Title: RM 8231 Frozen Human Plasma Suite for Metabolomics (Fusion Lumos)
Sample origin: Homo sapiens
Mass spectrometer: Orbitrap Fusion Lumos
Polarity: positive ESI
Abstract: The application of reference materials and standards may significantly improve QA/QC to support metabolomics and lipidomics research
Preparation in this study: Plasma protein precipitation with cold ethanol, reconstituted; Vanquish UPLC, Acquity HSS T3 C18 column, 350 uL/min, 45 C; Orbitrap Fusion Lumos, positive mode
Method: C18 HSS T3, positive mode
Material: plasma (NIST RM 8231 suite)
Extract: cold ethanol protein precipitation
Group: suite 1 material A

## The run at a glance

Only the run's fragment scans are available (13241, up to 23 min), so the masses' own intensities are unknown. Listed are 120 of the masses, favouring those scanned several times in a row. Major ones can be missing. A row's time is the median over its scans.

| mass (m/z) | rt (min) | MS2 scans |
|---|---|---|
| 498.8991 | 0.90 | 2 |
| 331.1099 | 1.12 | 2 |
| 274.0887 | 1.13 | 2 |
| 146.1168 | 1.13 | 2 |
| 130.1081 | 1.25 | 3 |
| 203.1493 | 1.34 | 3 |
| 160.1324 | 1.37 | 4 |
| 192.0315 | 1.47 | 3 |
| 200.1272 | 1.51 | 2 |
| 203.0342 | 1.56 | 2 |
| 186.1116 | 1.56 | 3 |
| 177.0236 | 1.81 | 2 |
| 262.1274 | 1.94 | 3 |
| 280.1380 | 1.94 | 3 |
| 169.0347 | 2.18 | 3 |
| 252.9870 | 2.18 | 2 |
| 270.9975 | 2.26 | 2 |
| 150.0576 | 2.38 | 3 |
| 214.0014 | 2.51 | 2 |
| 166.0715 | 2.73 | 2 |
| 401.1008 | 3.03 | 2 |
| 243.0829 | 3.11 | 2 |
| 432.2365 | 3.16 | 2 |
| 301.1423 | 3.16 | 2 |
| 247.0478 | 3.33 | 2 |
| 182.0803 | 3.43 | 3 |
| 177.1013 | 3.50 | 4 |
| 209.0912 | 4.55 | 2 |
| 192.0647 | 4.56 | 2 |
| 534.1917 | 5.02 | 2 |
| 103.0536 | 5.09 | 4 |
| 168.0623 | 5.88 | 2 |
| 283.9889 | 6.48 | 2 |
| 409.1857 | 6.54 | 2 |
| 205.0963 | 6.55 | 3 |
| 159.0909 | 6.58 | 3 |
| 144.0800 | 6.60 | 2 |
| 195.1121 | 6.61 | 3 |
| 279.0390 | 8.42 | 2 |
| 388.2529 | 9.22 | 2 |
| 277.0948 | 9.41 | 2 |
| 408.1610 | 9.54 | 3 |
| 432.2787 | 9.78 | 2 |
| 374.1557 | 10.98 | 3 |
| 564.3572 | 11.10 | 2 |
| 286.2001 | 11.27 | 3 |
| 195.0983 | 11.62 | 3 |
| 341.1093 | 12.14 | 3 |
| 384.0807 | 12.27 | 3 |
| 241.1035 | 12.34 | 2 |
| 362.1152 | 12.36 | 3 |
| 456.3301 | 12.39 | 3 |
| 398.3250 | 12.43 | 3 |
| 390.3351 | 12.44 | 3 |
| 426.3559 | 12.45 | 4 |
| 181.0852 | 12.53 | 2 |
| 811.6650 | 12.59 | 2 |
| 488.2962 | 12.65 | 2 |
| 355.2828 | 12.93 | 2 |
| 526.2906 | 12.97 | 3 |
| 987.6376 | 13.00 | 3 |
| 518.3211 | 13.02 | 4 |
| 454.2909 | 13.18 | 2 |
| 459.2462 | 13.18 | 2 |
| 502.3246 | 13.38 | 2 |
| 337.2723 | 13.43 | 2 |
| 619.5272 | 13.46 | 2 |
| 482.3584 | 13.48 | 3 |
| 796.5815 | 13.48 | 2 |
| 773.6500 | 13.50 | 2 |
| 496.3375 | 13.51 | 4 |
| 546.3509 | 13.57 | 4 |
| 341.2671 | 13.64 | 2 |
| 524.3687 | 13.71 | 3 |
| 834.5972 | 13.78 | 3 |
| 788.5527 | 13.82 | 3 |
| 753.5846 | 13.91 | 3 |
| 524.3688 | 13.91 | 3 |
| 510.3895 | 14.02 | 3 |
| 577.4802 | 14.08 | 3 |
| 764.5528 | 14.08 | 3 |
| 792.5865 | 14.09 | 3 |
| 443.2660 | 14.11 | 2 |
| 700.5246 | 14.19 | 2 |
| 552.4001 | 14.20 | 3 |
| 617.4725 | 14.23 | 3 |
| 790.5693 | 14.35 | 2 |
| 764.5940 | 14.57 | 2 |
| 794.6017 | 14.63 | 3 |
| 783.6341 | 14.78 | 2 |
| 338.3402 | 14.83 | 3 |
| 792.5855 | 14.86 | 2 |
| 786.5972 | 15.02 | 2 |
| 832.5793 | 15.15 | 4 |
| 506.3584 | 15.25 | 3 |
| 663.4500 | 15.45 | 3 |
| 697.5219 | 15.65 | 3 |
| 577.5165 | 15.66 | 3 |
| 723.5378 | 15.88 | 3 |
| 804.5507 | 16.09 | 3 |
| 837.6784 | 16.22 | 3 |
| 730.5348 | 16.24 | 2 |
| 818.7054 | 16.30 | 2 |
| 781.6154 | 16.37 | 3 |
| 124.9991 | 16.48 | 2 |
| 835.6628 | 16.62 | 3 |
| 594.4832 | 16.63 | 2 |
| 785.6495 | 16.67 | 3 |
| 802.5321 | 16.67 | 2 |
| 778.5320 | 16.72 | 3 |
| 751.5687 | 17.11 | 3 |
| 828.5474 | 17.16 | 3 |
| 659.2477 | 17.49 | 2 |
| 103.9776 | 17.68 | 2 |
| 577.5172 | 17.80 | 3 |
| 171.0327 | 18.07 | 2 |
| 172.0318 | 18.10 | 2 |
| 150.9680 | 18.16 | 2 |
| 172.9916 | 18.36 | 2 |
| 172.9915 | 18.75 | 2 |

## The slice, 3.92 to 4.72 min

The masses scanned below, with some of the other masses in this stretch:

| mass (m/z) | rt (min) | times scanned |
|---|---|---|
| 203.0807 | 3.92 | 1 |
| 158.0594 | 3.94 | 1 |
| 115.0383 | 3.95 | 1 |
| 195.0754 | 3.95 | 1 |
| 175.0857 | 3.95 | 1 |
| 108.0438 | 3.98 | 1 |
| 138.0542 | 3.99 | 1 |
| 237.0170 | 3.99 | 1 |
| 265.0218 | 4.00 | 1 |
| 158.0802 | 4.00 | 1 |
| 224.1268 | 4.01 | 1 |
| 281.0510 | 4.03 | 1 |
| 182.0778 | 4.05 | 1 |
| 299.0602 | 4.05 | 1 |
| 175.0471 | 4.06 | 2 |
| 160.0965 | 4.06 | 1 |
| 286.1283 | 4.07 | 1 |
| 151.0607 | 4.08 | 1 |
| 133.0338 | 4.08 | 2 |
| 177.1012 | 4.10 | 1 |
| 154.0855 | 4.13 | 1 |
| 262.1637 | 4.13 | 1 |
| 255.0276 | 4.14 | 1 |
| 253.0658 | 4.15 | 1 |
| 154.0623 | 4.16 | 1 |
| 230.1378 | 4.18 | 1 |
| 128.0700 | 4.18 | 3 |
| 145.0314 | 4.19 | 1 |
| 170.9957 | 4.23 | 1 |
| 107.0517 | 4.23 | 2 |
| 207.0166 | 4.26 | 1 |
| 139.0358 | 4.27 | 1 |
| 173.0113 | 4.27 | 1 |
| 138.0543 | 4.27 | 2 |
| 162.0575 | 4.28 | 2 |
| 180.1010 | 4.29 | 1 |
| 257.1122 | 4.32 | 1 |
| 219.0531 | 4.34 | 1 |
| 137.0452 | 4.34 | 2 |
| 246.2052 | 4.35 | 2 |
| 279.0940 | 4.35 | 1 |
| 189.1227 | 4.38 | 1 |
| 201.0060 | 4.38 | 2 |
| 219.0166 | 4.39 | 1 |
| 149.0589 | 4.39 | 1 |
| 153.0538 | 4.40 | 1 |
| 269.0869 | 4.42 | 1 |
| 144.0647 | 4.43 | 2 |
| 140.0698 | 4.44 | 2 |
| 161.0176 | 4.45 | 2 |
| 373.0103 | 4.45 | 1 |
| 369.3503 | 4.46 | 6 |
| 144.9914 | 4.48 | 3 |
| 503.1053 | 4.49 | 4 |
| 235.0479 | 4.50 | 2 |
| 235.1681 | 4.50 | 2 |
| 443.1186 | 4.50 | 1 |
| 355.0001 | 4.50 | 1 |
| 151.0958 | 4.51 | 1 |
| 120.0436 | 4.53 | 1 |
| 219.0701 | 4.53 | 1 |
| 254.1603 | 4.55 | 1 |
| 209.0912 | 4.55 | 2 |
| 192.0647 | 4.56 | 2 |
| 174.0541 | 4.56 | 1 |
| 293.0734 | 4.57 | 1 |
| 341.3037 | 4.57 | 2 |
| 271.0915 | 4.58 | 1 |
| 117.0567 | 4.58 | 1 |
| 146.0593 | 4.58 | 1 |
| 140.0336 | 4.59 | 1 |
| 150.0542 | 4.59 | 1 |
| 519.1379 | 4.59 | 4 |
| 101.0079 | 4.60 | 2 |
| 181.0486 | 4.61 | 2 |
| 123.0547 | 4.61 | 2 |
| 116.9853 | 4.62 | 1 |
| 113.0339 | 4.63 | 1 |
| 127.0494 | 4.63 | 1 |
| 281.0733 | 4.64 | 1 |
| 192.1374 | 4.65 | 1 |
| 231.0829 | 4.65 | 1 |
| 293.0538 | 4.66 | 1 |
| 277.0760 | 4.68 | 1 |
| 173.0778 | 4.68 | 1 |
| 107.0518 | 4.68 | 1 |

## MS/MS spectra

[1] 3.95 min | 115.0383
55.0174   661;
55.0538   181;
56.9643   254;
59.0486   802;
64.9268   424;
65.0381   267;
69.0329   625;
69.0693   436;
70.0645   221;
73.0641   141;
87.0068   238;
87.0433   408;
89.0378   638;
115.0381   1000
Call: Neutral losses: CO to 87.0433, C2H4 to 87.0068, CH2O2 to 69.0329, C2H4O2 to 55.0174. Low-mass fragments fit 87.0433 C4H7O2+, 87.0068 C3H3O3+, 69.0329 C4H5O+, 65.0381 C5H5+, 59.0486 C3H7O+, 55.0538 C4H7+, 55.0174 C3H3O+. Formula: undetermined. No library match.

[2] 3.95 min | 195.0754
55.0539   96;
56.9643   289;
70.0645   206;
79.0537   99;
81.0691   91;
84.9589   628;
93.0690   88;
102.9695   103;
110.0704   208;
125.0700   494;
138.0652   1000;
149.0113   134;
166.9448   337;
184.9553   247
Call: Ion formula probably C9H11N2O3+. Much of the strong signal is not assigned to this ion.

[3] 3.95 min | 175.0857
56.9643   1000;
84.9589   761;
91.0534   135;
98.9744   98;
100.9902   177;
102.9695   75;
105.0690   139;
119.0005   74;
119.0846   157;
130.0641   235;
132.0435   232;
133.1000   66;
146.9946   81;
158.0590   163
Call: Ion formula probably C10H11N2O+. Another ion of the same compound would help confirm this. Much of the strong signal is not assigned to this ion.

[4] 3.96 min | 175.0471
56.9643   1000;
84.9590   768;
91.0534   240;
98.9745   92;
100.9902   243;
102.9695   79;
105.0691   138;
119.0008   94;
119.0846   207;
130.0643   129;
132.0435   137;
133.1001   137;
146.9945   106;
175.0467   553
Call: The ion is C7H8N2NaO2+. Another ion of the same compound would help confirm this. Much of the strong signal is not assigned to this ion.

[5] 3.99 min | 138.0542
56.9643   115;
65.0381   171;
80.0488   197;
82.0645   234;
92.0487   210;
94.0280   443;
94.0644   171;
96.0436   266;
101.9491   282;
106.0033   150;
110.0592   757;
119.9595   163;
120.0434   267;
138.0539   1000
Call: [M+H-H2O]+ of C7H9NO3; a weak lead is 1-(2-hydroxyethyl)pyrrole-2-carboxylic acid, O=C(O)c1cccn1CCO or something close to it. Estimated probability 0.51.
Possible structures (probability):
  1-(2-hydroxyethyl)pyrrole-2-carboxylic acid, O=C(O)c1cccn1CCO as [M+H-H2O]+ (0.27)
  4,5-dihydro-1H-pyrano[3,4-b]pyrrol-7-one, O=C1OCCc2cc[nH]c21 as [M+H]+ (0.03)
  something else (0.70)
Assigned peaks:
  m/z 65.0381 C5H5+ loss of C2H3NO2
  m/z 80.0488 C5H6N+ loss of C2H2O2
  m/z 82.0645 C5H8N+ loss of C2O2
  m/z 92.0487 C6H6N+ loss of CH2O2
  m/z 94.0280 C5H4NO+ loss of C2H4O
  m/z 94.0644 C6H8N+ loss of CO2
  m/z 96.0436 C5H6NO+ loss of C2H2O
  m/z 110.0592 C6H8NO+ loss of CO
  m/z 120.0434 C7H6NO+ loss of H2O
  m/z 138.0539 precursor

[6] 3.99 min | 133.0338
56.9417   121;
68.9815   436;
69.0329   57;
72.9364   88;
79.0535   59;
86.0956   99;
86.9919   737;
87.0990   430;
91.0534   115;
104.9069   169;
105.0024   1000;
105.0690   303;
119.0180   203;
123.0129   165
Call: Likely magnesium adduct ion: MgC3H9O4+. Estimated probability 0.97.

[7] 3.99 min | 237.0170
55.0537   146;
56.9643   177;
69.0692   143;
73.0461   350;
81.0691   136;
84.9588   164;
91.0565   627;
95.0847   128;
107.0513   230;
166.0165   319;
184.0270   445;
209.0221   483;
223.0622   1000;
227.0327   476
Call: Neutral losses: CO to 209.0221. Low-mass fragments fit 81.0691 C6H9+, 69.0692 C5H9+, 55.0537 C4H7+. Formula: undetermined. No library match.

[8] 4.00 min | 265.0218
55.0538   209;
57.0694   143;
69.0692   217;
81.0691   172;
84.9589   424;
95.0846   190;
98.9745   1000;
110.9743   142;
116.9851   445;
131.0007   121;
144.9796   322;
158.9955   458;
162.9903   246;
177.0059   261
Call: Neutral losses: C6H12O6 to 84.9589. Low-mass fragments fit 57.0694 C4H9+, 55.0538 C4H7+. Formula: undetermined. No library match.

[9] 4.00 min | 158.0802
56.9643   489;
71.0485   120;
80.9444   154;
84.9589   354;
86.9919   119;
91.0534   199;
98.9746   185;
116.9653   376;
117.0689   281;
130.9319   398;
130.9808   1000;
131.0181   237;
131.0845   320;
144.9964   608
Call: The ion is C7H12NO3+. This scan alone may not settle the call. Much of the strong signal is not assigned to this ion.

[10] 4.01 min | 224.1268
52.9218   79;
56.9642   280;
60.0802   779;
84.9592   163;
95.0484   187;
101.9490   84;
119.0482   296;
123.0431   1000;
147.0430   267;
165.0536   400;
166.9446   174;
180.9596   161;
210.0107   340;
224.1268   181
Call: The ion is C12H18NO3+. This scan alone may not settle the call. Estimated probability 0.94.
Possible structures for C12H18NO3 [M]+ (probability):
  tyrosine betaine, C[N+](C)(C)C(Cc1ccc(O)cc1)C(=O)O (0.08)
  C[N+](C)(C)CC(OC(=O)O)c1ccccc1 (in silico) (0.04)
  something else (0.88)
Assigned peaks:
  m/z 60.0802 C3H10N+
  m/z 95.0484 C6H7O+
  m/z 119.0482 C8H7O+
  m/z 123.0431 C7H7O2+
  m/z 147.0430 C9H7O2+
  m/z 165.0536 C9H9O3+ loss of C3H9N
  m/z 224.1268 precursor

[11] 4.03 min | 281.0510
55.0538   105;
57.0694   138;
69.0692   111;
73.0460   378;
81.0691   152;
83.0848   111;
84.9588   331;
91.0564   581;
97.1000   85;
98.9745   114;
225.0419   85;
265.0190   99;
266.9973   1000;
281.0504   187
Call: Reads as siloxane background ion. Estimated probability 0.95.

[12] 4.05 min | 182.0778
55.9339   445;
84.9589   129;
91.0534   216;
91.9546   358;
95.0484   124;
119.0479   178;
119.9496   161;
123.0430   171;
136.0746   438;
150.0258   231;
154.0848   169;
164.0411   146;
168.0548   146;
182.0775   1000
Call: The ion is C7H13NNaO3+. Another ion of the same compound would help confirm this.

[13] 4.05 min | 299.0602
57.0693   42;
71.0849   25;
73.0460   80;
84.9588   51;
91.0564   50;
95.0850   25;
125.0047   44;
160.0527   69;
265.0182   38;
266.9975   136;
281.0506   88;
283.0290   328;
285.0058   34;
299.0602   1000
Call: Low-mass fragments fit 95.0850 C7H11+, 71.0849 C5H11+, 57.0693 C4H9+. Formula: undetermined. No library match.

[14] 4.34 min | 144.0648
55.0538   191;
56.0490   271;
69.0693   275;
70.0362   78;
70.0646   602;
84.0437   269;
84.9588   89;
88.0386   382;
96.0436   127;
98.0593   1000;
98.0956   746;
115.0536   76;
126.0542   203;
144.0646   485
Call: The ion is C6H10NO3+. Estimated probability 0.95.
Assigned peaks:
  m/z 55.0538 C4H7+ loss of C2H3NO3
  m/z 56.0490 C3H6N+ loss of C3H4O3
  m/z 69.0693 C5H9+ loss of CHNO3
  m/z 70.0646 C4H8N+ loss of C2H2O3
  m/z 84.0437 C4H6NO+ loss of C2H4O2
  m/z 88.0386 C3H6NO2+ loss of C3H4O
  m/z 96.0436 C5H6NO+ loss of CH4O2
  m/z 98.0593 C5H8NO+ loss of CH2O2
  m/z 126.0542 C6H8NO2+ loss of H2O
  m/z 144.0646 precursor

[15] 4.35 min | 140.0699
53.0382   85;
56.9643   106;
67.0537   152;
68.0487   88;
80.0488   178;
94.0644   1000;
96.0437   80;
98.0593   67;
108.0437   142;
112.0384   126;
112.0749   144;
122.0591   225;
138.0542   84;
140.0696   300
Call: The ion is C7H10NO2+. Estimated probability 1.00.
Possible structures (probability):
  deferiprone, Cc1c(O)c(=O)ccn1C as [M+H]+ (0.07)
  5-(hydroxymethyl)-1-methylpyrrole-2-carbaldehyde, Cn1c(C=O)ccc1CO as [M+H]+ (0.06)
  1,4-dimethylpyridin-1-ium-2,3-diol, Cc1cc[n+](C)c(O)c1O as [M+H]+ (0.03)
  something else (0.84)
Assigned peaks:
  m/z 53.0382 C4H5+ loss of C3H5NO2
  m/z 67.0537 C5H7+ loss of C2H3NO2
  m/z 68.0487 C4H6N+ loss of C3H4O2
  m/z 80.0488 C5H6N+ loss of C2H4O2
  m/z 94.0644 C6H8N+ loss of CH2O2
  m/z 96.0437 C5H6NO+ loss of C2H4O
  m/z 98.0593 C5H8NO+ loss of C2H2O
  m/z 108.0437 C6H6NO+ loss of CH4O
  m/z 112.0384 C5H6NO2+ loss of C2H4
  m/z 112.0749 C6H10NO+ loss of CO
  m/z 122.0591 C7H8NO+ loss of H2O
  m/z 140.0696 precursor

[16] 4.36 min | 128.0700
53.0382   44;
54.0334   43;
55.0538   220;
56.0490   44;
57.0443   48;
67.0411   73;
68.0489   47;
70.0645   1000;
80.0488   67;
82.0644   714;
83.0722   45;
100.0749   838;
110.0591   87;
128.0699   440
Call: The ion is C6H10NO2+. Estimated probability 0.99.
Assigned peaks:
  m/z 53.0382 C4H5+ loss of C2H5NO2
  m/z 54.0334 C3H4N+ loss of C3H6O2
  m/z 55.0538 C4H7+ loss of C2H3NO2
  m/z 56.0490 C3H6N+ loss of C3H4O2
  m/z 68.0489 C4H6N+ loss of C2H4O2
  m/z 70.0645 C4H8N+ loss of C2H2O2
  m/z 80.0488 C5H6N+ loss of CH4O2
  m/z 82.0644 C5H8N+ loss of CH2O2
  m/z 100.0749 C5H10NO+ loss of CO
  m/z 110.0591 C6H8NO+ loss of H2O
  m/z 128.0699 precursor

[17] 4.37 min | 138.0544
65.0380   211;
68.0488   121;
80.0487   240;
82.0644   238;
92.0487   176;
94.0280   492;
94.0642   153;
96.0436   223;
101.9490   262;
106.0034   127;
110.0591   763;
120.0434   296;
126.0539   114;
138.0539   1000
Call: The ion is C7H8NO2+. Estimated probability 1.00.
Assigned peaks:
  m/z 65.0380 C5H5+ loss of C2H3NO2
  m/z 68.0488 C4H6N+ loss of C3H2O2
  m/z 80.0487 C5H6N+ loss of C2H2O2
  m/z 82.0644 C5H8N+ loss of C2O2
  m/z 92.0487 C6H6N+ loss of CH2O2
  m/z 94.0280 C5H4NO+ loss of C2H4O
  m/z 94.0642 C6H8N+ loss of CO2
  m/z 96.0436 C5H6NO+ loss of C2H2O
  m/z 110.0591 C6H8NO+ loss of CO
  m/z 120.0434 C7H6NO+ loss of H2O
  m/z 138.0539 precursor

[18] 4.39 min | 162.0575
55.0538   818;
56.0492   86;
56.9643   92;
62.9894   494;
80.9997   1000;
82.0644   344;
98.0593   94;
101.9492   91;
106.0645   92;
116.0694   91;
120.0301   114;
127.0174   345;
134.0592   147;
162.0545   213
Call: Likely formula C6H11NO2S ([M+H]+, ion C6H12NO2S+). Estimated probability 0.96. Likely class: Sulfonyls.
Possible structures for C6H11NO2S [M+H]+ (probability):
  5-methylsulfonylpentanenitrile, CS(=O)(=O)CCCCC#N (0.10)
  something else (0.90)
Assigned peaks:
  m/z 55.0538 C4H7+
  m/z 56.0492 C3H6N+
  m/z 62.9894 CH3OS+ loss of C5H9NO
  m/z 80.9997 CH5O2S+ loss of C5H7N
  m/z 82.0644 C5H8N+ loss of CH4O2S
  m/z 98.0593 C5H8NO+ loss of CH4OS
  m/z 116.0694 C5H10NO2+ loss of CH2S

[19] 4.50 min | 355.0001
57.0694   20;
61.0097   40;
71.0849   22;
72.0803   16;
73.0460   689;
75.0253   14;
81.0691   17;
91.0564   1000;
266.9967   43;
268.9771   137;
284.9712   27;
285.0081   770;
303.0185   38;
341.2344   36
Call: Reads as siloxane background ion. Estimated probability 0.95.

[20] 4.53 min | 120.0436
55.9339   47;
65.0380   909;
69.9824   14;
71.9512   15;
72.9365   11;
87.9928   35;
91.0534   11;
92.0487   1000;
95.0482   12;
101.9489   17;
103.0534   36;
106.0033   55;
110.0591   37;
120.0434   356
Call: The ion is C7H6NO+. May be an in-source fragment. Estimated probability 1.00.
Assigned peaks:
  m/z 65.0380 C5H5+ loss of C2HNO
  m/z 92.0487 C6H6N+ loss of CO
  m/z 120.0434 precursor

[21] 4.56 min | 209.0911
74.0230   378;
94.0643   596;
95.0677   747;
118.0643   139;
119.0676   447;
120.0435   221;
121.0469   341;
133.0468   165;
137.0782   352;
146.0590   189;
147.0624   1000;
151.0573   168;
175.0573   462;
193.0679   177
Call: The ion is C10H13N2O3+. Much of the strong signal is not assigned to this ion.

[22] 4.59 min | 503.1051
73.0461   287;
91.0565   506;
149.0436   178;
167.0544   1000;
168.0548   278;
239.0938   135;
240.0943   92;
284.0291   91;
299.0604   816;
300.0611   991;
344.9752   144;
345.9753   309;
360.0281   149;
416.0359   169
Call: Reads as siloxane background ion. Estimated probability 0.95.

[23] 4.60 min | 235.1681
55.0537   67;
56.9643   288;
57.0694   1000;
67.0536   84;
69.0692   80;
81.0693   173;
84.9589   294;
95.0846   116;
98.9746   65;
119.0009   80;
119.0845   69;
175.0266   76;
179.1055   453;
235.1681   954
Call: [M+H]+ of C15H22O2; a weak lead is 3,5-Ditert-butyl-4-hydroxybenzaldehyde, CC(C)(C)c1cc(C=O)cc(C(C)(C)C)c1O or something close to it. Estimated probability 0.53.
Possible structures for C15H22O2 [M+H]+ (probability):
  3,5-Ditert-butyl-4-hydroxybenzaldehyde, CC(C)(C)c1cc(C=O)cc(C(C)(C)C)c1O (0.36)
  3,5-Di-tert-butylsalicylaldehyde, CC(C)(C)c1cc(C=O)c(O)c(C(C)(C)C)c1 (0.12)
  something else (0.52)
Assigned peaks:
  m/z 55.0537 C4H7+
  m/z 57.0694 C4H9+
  m/z 67.0536 C5H7+
  m/z 69.0692 C5H9+
  m/z 81.0693 C6H9+
  m/z 95.0846 C7H11+
  m/z 119.0845 C9H11+
  m/z 179.1055 C11H15O2+ loss of C4H8
  m/z 235.1681 precursor

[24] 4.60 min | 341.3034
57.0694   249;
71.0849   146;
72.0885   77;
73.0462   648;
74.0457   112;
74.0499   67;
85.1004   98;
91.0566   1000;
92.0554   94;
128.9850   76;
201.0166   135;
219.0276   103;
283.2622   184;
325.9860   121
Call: The ion is C21H41O3+. This scan alone may not settle the call. Much of the strong signal is not assigned to this ion.

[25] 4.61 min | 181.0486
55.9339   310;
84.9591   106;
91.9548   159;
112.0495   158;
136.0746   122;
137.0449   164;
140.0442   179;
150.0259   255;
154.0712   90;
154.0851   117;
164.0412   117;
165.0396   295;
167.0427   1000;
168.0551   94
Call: Ion formula probably C9H9O4+. Much of the strong signal is not assigned to this ion.

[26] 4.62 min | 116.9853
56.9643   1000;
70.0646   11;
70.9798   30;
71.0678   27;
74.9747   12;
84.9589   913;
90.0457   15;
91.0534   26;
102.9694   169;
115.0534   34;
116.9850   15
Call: Reads as inorganic or metal-containing ion. Estimated probability 0.80.

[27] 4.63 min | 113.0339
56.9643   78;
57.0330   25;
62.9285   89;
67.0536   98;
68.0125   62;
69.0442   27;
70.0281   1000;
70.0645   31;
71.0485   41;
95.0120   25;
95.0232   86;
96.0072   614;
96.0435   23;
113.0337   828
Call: Tentatively Uracil, O=c1cc[nH]c(=O)[nH]1 (C4H4N2O2, [M+H]+). Estimated probability 0.61. Likely class: Diazines.
Possible structures for C4H4N2O2 [M+H]+ (probability):
  Uracil, O=c1cc[nH]c(=O)[nH]1 (0.61)
  something else (0.39)
Assigned peaks:
  m/z 68.0125 C3H2NO+ loss of CH3NO
  m/z 70.0281 C3H4NO+ loss of HNCO
  m/z 95.0232 C4H3N2O+ loss of H2O
  m/z 96.0072 C4H2NO2+ loss of NH3
  m/z 113.0337 precursor

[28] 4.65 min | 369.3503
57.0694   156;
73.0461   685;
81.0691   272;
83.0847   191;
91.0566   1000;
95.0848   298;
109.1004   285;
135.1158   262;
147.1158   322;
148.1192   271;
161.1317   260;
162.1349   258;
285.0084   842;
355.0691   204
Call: The ion is C27H45+. This scan alone may not settle the call. Much of the strong signal is not assigned to this ion.

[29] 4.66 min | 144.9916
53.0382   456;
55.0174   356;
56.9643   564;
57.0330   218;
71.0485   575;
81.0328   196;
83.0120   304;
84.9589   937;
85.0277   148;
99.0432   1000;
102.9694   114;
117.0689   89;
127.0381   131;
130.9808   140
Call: Low-mass fragments fit 83.0120 C4H3O2+. Formula: undetermined. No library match.

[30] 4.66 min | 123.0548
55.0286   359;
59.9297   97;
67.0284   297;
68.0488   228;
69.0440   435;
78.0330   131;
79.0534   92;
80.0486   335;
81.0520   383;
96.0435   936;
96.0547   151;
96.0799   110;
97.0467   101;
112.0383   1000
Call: Likely formula C6H6N2O ([M+H]+, ion C6H7N2O+). Estimated probability 0.75.
Possible structures for C6H6N2O [M+H]+ (probability):
  Nicotinamide, NC(=O)c1cccnc1 (0.26)
  something else (0.74)
Assigned peaks:
  m/z 55.0286 C2H3N2+ loss of C4H4O
  m/z 67.0284 C3H3N2+ loss of C3H4O
  m/z 68.0488 C4H6N+ loss of C2HNO
  m/z 69.0440 C3H5N2+ loss of C3H2O
  m/z 78.0330 C5H4N+ loss of CH3NO
  m/z 80.0486 C5H6N+ loss of HNCO
  m/z 96.0435 C5H6NO+ loss of HCN

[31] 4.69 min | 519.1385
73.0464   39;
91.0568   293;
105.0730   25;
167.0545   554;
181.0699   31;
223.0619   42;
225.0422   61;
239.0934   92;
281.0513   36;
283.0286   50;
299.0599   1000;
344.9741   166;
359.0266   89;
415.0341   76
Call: Reads as siloxane background ion. Estimated probability 0.95.

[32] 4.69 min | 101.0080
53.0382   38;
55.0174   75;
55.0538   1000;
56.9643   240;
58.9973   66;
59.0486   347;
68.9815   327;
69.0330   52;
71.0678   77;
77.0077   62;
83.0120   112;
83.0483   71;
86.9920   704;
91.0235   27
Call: Likely magnesium adduct ion: MgC2H5O3+. This scan alone may not settle the call. Estimated probability 0.95.

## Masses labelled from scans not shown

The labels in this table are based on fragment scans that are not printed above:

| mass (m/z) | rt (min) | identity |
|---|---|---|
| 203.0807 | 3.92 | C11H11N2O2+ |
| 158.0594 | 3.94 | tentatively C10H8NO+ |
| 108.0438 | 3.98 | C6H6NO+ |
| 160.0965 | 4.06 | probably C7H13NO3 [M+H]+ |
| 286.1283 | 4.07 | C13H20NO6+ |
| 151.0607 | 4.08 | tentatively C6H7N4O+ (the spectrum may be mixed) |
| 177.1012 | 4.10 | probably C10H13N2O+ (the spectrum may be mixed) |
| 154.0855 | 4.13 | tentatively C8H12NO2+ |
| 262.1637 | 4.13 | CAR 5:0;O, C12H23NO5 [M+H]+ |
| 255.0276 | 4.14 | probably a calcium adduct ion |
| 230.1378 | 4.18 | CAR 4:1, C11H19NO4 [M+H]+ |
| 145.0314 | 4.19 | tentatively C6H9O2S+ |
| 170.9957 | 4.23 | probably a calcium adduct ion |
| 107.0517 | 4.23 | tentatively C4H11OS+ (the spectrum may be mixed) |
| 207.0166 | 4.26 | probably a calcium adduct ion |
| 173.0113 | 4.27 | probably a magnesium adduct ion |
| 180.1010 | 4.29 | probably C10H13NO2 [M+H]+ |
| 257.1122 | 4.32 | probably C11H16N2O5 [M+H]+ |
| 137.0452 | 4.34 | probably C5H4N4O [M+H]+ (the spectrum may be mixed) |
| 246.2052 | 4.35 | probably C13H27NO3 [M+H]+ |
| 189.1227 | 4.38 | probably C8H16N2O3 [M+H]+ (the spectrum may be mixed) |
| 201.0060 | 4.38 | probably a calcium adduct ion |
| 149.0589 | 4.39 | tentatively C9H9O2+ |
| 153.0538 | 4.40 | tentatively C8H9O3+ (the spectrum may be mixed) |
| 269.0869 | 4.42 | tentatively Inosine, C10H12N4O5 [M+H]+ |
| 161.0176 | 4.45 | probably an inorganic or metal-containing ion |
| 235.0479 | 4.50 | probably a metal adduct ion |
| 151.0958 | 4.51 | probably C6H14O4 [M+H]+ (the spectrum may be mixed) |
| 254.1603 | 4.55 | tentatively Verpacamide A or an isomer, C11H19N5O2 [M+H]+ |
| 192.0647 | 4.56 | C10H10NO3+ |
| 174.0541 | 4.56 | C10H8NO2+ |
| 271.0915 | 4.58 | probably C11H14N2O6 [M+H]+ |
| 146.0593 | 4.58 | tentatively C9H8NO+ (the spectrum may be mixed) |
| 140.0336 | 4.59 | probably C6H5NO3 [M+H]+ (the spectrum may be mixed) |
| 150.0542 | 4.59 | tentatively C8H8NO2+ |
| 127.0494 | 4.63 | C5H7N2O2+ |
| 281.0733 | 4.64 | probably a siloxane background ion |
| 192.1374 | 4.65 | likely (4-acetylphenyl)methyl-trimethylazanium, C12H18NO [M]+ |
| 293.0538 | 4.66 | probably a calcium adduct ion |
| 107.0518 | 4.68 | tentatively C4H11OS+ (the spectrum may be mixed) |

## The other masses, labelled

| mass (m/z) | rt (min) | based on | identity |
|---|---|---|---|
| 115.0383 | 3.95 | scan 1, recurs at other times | no label (perhaps background, or a peak's tail) |
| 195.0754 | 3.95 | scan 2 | tentatively C9H11N2O3+ (the spectrum may be mixed) |
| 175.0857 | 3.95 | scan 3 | tentatively C10H11N2O+ (the spectrum may be mixed) |
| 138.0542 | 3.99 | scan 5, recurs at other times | tentatively 1-(2-hydroxyethyl)pyrrole-2-carboxylic acid or an isomer, C7H9NO3 [M+H-H2O]+ (perhaps background, or a peak's tail) |
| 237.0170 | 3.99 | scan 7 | no label |
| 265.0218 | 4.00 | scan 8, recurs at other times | no label (perhaps background, or a peak's tail) |
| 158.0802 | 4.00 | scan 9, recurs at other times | probably C7H12NO3+ (the spectrum may be mixed) (perhaps background, or a peak's tail) |
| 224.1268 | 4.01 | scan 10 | probably C12H18NO3+ |
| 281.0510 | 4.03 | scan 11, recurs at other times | probably a siloxane background ion (perhaps background, or a peak's tail) |
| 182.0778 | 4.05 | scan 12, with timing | probably [M+Na]+ of the molecule that gives 160.0965 (C7H13NO3) |
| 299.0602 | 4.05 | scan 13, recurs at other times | no label (perhaps background, or a peak's tail) |
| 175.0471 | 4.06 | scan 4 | probably C7H8N2NaO2+ (the spectrum may be mixed) |
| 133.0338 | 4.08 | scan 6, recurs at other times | probably a magnesium adduct ion (perhaps background, or a peak's tail) |
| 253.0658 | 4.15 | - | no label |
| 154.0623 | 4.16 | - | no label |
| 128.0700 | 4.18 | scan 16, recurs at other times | C6H10NO2+ (perhaps background, or a peak's tail) |
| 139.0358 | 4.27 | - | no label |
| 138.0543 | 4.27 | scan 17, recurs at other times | C7H8NO2+ (perhaps background, or a peak's tail) |
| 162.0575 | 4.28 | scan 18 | probably C6H11NO2S [M+H]+ |
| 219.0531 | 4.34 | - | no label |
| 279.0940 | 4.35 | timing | probably [M+Na]+ of the molecule that gives 257.1122 (C11H16N2O5) |
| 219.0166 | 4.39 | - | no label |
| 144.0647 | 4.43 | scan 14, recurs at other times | C6H10NO3+ (perhaps background, or a peak's tail) |
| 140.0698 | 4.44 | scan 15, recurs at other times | C7H10NO2+ (perhaps background, or a peak's tail) |
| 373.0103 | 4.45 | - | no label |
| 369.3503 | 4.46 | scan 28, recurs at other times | probably C27H45+ (the spectrum may be mixed) (perhaps background, or a peak's tail) |
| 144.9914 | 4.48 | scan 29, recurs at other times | no label (perhaps background, or a peak's tail) |
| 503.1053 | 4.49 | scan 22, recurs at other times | probably a siloxane background ion (perhaps background, or a peak's tail) |
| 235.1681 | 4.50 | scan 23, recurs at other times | tentatively 3,5-Ditert-butyl-4-hydroxybenzaldehyde or an isomer, C15H22O2 [M+H]+, usually a lab contaminant (perhaps background, or a peak's tail) |
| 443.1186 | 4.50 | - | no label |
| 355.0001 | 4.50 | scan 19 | probably a siloxane background ion |
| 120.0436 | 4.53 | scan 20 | C7H6NO+ |
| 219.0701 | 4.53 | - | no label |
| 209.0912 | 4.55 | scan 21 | probably C10H13N2O3+ (the spectrum may be mixed) |
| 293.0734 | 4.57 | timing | probably [M+Na]+ of the molecule that gives 271.0915 (C11H14N2O6) |
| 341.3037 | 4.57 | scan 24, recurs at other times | probably C21H41O3+ (the spectrum may be mixed) (perhaps background, or a peak's tail) |
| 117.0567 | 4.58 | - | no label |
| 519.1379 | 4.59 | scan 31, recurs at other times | probably a siloxane background ion (perhaps background, or a peak's tail) |
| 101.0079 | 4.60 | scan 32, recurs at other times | probably a magnesium adduct ion (perhaps background, or a peak's tail) |
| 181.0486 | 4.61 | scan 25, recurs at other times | tentatively C9H9O4+ (the spectrum may be mixed) (perhaps background, or a peak's tail) |
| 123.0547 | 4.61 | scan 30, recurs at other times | probably C6H6N2O [M+H]+ (perhaps background, or a peak's tail) |
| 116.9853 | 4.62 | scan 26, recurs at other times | probably an inorganic or metal-containing ion (perhaps background, or a peak's tail) |
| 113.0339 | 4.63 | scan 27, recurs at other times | tentatively Uracil, C4H4N2O2 [M+H]+ (perhaps background, or a peak's tail) |
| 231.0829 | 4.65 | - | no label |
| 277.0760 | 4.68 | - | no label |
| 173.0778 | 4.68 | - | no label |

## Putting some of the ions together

- At 4.06 min, 2 masses probably come from one molecule, C7H13NO3: 160.0965 [M+H]+ and 182.0778 [M+Na]+.
- At 4.32 min, 2 masses probably come from one molecule, C11H16N2O5: 257.1122 [M+H]+ and 279.0940 [M+Na]+.
- At 4.58 min, 2 masses probably come from one molecule, C11H14N2O6: 271.0915 [M+H]+ and 293.0734 [M+Na]+.